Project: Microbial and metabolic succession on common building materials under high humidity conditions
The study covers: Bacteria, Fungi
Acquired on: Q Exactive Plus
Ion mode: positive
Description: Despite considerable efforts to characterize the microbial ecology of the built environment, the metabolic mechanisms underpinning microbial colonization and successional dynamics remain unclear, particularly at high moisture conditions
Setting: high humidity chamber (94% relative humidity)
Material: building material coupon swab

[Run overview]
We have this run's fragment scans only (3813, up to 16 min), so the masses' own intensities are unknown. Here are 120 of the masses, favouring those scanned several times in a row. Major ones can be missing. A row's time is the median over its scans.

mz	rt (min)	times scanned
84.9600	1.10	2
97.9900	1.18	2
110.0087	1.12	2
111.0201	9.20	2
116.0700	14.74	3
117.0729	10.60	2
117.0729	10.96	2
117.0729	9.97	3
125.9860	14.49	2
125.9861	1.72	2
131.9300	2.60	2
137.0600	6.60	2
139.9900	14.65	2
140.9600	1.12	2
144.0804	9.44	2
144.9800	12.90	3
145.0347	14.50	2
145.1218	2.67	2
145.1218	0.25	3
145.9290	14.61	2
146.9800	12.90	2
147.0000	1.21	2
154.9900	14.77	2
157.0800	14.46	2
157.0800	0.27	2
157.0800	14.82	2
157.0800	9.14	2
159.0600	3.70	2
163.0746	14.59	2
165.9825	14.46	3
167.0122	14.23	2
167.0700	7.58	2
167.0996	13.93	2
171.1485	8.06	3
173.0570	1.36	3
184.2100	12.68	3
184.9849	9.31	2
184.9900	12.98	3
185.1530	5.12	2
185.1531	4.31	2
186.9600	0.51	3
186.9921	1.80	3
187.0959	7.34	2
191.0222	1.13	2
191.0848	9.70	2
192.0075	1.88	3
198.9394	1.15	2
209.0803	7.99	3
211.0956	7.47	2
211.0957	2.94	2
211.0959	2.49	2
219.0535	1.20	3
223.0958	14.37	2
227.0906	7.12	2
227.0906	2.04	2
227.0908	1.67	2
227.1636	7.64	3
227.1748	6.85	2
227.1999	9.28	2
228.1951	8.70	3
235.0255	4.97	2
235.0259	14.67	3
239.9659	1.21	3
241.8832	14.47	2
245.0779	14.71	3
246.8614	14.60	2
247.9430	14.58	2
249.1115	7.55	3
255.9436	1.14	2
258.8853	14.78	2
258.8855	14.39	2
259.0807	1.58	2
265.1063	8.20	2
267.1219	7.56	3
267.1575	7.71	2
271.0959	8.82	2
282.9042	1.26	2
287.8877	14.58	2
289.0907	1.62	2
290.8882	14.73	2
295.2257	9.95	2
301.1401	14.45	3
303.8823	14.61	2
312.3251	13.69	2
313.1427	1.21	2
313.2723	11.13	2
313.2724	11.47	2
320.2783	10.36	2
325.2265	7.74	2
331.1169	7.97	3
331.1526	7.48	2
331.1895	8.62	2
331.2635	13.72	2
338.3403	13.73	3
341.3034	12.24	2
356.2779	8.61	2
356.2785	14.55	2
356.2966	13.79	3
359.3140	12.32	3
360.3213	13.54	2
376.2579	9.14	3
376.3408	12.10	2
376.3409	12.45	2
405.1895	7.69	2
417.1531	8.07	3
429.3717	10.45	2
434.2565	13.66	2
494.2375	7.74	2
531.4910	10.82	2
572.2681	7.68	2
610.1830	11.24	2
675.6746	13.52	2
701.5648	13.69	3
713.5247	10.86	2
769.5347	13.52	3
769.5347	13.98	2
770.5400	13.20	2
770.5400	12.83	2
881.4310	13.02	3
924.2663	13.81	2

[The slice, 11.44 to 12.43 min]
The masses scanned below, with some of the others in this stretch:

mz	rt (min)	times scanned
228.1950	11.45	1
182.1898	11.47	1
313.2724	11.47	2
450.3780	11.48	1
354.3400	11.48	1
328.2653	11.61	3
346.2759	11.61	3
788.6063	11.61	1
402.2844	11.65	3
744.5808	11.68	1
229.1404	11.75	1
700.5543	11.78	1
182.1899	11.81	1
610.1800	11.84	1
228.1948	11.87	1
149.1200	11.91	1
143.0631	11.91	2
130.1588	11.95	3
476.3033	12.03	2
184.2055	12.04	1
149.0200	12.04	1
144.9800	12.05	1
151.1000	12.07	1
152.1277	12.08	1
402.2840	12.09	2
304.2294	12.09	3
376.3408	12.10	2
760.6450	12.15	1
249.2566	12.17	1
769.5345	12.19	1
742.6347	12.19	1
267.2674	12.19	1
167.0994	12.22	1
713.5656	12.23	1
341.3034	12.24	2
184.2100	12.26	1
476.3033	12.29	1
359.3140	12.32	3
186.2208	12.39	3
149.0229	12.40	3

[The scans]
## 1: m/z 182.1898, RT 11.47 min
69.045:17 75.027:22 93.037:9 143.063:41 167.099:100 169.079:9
The ion is C12H24N+. Some main peaks are unassigned, so the spectrum may be mixed.

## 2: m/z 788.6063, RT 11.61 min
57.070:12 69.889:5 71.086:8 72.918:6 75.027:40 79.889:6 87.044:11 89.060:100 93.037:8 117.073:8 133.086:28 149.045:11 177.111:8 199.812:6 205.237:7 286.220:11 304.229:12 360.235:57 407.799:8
Ion C40H86NO13+, likely [M+NH4]+ of C40H82O13; structure open. (p = 0.90). Class: Organooxygen compounds. This scan alone may not settle the call.
Fragment ions: 177.111: C8H17O4+ | 149.045: C5H9O5+ | 133.086: C6H13O3+ | 89.060: C4H9O2+ | 87.044: C4H7O2+ | 71.086: C5H11+ | 57.070: C4H9+

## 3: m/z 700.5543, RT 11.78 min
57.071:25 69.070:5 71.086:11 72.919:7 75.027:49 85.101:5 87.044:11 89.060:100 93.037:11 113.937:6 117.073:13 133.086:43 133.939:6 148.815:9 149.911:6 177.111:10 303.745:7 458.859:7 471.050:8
[M+NH4]+ of C36H74O11; a weak lead is CCCCCCCCCCCCCCCCOCCOCCOCCOCCOCCOCCOCCOCCOCCOCCO or something close to it. (p = 0.54). Class: Organooxygen compounds.
Fragment ions: 177.111: C8H17O4+ | 133.086: C6H13O3+ | 89.060: C4H9O2+ | 87.044: C4H7O2+ | 85.101: C6H13+ | 71.086: C5H11+ | 69.070: C5H9+ | 57.071: C4H9+

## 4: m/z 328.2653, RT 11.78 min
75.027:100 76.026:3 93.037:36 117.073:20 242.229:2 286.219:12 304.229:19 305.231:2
Ranked ion formulas (unconfirmed): C19H38NOS+, score 0.15. Precursor loses C3H6 to 286.219.

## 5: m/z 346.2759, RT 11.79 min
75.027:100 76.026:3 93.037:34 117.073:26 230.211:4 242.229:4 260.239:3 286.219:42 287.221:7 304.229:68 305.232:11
Ranked ion formulas (unconfirmed): C19H40NO2S+, score 0.10. Precursor loses C3H6 to 304.229.

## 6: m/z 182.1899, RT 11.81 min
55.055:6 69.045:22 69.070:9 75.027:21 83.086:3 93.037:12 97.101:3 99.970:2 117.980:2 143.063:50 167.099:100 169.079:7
The ion is C12H24N+. Some main peaks are unassigned, so the spectrum may be mixed.

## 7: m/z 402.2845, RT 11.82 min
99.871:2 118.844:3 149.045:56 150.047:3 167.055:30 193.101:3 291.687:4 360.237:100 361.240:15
Reads as siloxane background ion. (p = 0.95)

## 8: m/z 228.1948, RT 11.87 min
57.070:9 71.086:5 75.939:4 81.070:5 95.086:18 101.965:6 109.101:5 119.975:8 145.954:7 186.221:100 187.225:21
The ion is C13H26NO2+. This scan alone may not settle the call. Some main peaks are unassigned, so the spectrum may be mixed.

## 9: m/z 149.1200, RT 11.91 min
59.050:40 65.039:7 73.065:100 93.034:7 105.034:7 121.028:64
Not annotated.

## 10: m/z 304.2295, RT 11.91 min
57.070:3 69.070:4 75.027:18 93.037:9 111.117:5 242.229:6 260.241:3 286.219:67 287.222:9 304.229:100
Ranked ion formulas (unconfirmed): C16H34NO2S+, score 0.54. The first would be C16H33NO2S as [M+H]+. Assuming C16H34NO2S+: peaks explained: 286.219 C16H32NOS+, 260.241 C15H34NS+, 111.117 C8H15+, 93.037 C3H9OS+, 75.027 C3H7S+, 69.070 C5H9+, 57.070 C4H9+. Precursor loses H2O to 286.219.

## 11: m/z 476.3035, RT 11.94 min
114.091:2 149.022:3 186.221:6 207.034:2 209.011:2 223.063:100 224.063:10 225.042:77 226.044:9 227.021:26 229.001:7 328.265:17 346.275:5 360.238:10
Reads as siloxane background ion. (p = 0.95)

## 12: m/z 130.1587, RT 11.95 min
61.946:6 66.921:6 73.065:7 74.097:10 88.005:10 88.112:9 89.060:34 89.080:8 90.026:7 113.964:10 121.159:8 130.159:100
The ion is C8H20N+.

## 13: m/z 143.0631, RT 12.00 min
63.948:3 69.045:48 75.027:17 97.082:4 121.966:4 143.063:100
Ion C6H11N2S+, likely [M+H]+ of C6H10N2S; structure open. (p = 0.89).
Fragment ions: 143.063: precursor | 75.027: C3H7S+ (loss of C3H4N2) | 69.045: C3H5N2+ (loss of C3H6S)
Ranked candidates for C6H10N2S [M+H]+: 3-imidazol-1-ylpropane-1-thiol, SCCCn1ccnc1 (0.08) | 2-pyrazol-1-ylpropane-2-thiol, CC(C)(S)n1cccn1 (0.04) | 1-imidazol-1-ylpropane-2-thiol, CC(S)Cn1ccnc1 (0.03) | not listed (0.85)

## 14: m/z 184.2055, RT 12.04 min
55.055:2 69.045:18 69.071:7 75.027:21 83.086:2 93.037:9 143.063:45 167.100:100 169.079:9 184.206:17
Tentative composition C12H26N+. Some main peaks are unassigned, so the spectrum may be mixed.

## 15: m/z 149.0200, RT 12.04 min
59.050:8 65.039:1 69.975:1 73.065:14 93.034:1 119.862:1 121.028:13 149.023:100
The ion is C8H5O3+.

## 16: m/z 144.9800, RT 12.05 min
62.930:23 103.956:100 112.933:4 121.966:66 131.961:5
Reads as inorganic or metal-containing ion. (p = 0.80)

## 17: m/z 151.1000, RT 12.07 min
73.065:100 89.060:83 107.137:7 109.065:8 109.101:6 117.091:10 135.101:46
Low-mass fragments fit 109.101 C8H13+, 109.065 C7H9O+.

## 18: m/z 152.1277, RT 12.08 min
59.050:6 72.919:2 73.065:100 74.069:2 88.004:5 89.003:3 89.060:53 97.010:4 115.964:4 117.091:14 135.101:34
Likely 2-(2-Ethoxyethoxy)ethanol, CCOCCOCCO (C6H14O3, [M+NH4]+). (p = 0.81). Class: Organooxygen compounds.
Fragment ions: 135.101: C6H15O3+ (loss of NH3) | 117.091: C6H13O2+ (loss of H2O + NH3) | 89.060: C4H9O2+ | 73.065: C4H9O+ (piece *CCOCC) | 59.050: C3H7O+
Ranked candidates for C6H14O3 [M+NH4]+: 2-(2-Ethoxyethoxy)ethanol, CCOCCOCCO (0.81) | not listed (0.19)

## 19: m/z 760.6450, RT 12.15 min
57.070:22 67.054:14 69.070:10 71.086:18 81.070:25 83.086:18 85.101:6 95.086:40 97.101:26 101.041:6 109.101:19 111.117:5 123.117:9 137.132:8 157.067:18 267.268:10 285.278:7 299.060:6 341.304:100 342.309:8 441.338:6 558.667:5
Low-mass fragments fit 137.132 C10H17+, 123.117 C9H15+, 111.117 C8H15+, 109.101 C8H13+, 97.101 C7H13+, 95.086 C7H11+, 85.101 C6H13+, 83.086 C6H11+, 81.070 C6H9+, 71.086 C5H11+, 69.070 C5H9+, 67.054 C5H7+, 57.070 C4H9+.

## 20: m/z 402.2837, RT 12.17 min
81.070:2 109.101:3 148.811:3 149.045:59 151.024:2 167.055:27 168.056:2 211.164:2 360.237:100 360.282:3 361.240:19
Reads as siloxane background ion. (p = 0.95)

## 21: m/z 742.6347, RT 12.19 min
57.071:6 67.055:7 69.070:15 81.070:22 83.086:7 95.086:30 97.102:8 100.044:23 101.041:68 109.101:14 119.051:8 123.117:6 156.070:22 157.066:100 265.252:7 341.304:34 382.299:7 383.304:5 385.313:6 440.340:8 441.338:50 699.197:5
Low-mass fragments fit 123.117 C9H15+, 109.101 C8H13+, 97.102 C7H13+, 95.086 C7H11+, 83.086 C6H11+, 81.070 C6H9+, 69.070 C5H9+, 67.055 C5H7+, 57.071 C4H9+.

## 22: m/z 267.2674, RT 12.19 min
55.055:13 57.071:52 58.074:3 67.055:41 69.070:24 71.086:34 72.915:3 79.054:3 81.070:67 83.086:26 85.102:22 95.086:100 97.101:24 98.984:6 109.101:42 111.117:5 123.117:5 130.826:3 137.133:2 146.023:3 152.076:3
Tentatively the lipid FOH 18:2 (C18H34O, [M+H]+). (p = 0.53).
Fragment ions: 123.117: C9H15+ (loss of C9H20O) | 111.117: C8H15+ (loss of C10H20O) | 109.101: C8H13+ (loss of C10H22O) | 97.101: C7H13+ (loss of C11H22O) | 95.086: C7H11+ (loss of C11H24O) | 85.102: C6H13+ (loss of C12H22O) | 83.086: C6H11+ (loss of C12H24O) | 81.070: C6H9+ (loss of C12H26O) | 71.086: C5H11+ (loss of C13H24O) | 69.070: C5H9+ (loss of C13H26O) | 67.055: C5H7+ | 57.071: C4H9+ | 55.055: C4H7+

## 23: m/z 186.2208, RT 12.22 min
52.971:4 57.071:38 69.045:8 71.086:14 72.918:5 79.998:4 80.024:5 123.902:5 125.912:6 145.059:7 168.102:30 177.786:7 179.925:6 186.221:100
Tentative composition C12H28N+.

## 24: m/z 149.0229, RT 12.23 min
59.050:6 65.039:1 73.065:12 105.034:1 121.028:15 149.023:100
The ion is C8H5O3+.

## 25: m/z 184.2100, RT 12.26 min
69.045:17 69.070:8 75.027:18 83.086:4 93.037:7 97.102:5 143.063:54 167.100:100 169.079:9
Unassigned.

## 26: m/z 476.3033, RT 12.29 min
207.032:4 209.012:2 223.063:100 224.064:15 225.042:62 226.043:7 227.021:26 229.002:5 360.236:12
Reads as siloxane background ion. (p = 0.95)

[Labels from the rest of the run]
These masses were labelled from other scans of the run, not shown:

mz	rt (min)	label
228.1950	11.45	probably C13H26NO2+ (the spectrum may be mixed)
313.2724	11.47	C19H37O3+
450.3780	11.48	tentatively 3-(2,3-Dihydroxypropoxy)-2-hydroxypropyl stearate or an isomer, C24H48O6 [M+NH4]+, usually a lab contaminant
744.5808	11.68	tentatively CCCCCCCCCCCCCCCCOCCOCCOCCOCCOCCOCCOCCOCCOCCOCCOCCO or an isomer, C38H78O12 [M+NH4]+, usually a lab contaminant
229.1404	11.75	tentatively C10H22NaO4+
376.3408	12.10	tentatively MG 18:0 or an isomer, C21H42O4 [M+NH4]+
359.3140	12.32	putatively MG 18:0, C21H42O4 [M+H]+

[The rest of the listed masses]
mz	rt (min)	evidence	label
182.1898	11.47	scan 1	probably C12H24N+ (the spectrum may be mixed)
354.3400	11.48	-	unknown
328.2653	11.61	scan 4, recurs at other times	unknown (perhaps background, or a peak's tail)
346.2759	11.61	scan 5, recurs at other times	unknown (perhaps background, or a peak's tail)
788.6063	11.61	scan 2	probably C40H82O13 [M+NH4]+
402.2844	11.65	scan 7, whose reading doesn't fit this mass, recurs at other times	unknown (perhaps background, or a peak's tail)
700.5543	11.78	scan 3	tentatively CCCCCCCCCCCCCCCCOCCOCCOCCOCCOCCOCCOCCOCCOCCOCCO or an isomer, C36H74O11 [M+NH4]+, usually a lab contaminant
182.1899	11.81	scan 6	probably C12H24N+ (the spectrum may be mixed)
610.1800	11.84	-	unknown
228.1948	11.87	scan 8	probably C13H26NO2+ (the spectrum may be mixed)
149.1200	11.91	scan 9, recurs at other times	unknown (perhaps background, or a peak's tail)
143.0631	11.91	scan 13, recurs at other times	probably C6H10N2S [M+H]+ (perhaps background, or a peak's tail)
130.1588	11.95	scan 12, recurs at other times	probably C8H20N+ (perhaps background, or a peak's tail)
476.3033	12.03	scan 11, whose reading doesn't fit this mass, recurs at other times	unknown (perhaps background, or a peak's tail)
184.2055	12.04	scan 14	tentatively C12H26N+ (the spectrum may be mixed)
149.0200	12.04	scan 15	probably C8H5O3+
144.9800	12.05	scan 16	probably an inorganic or metal-containing ion
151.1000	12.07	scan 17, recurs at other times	unknown (perhaps background, or a peak's tail)
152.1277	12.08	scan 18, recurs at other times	likely 2-(2-Ethoxyethoxy)ethanol, C6H14O3 [M+NH4]+, usually a lab contaminant (perhaps background, or a peak's tail)
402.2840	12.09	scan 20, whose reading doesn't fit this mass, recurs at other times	unknown (perhaps background, or a peak's tail)
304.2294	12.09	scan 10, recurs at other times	unknown (perhaps background, or a peak's tail)
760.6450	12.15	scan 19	unknown
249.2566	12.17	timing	probably [M+H-H2O]+ of the molecule that gives 267.2674 (tentatively FOH 18:2)
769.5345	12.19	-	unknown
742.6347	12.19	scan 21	unknown
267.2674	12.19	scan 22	tentatively FOH 18:2, C18H34O [M+H]+
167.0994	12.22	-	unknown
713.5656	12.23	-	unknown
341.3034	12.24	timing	probably [M+H-H2O]+ of the molecule that gives 359.3140 (putatively MG 18:0)
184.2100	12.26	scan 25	unknown
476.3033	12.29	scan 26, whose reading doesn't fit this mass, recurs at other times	unknown (perhaps background, or a peak's tail)
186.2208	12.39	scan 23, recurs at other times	tentatively C12H28N+ (perhaps background, or a peak's tail)
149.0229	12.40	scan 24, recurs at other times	probably C8H5O3+ (perhaps background, or a peak's tail)

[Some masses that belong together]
- At 12.19 min, 2 masses probably come from one molecule, tentatively FOH 18:2 (C18H34O): 267.2674 [M+H]+ and 249.2566 [M+H-H2O]+.
- At 12.32 min, 2 masses probably come from one molecule, putatively MG 18:0 (C21H42O4): 359.3140 [M+H]+ and 341.3034 [M+H-H2O]+.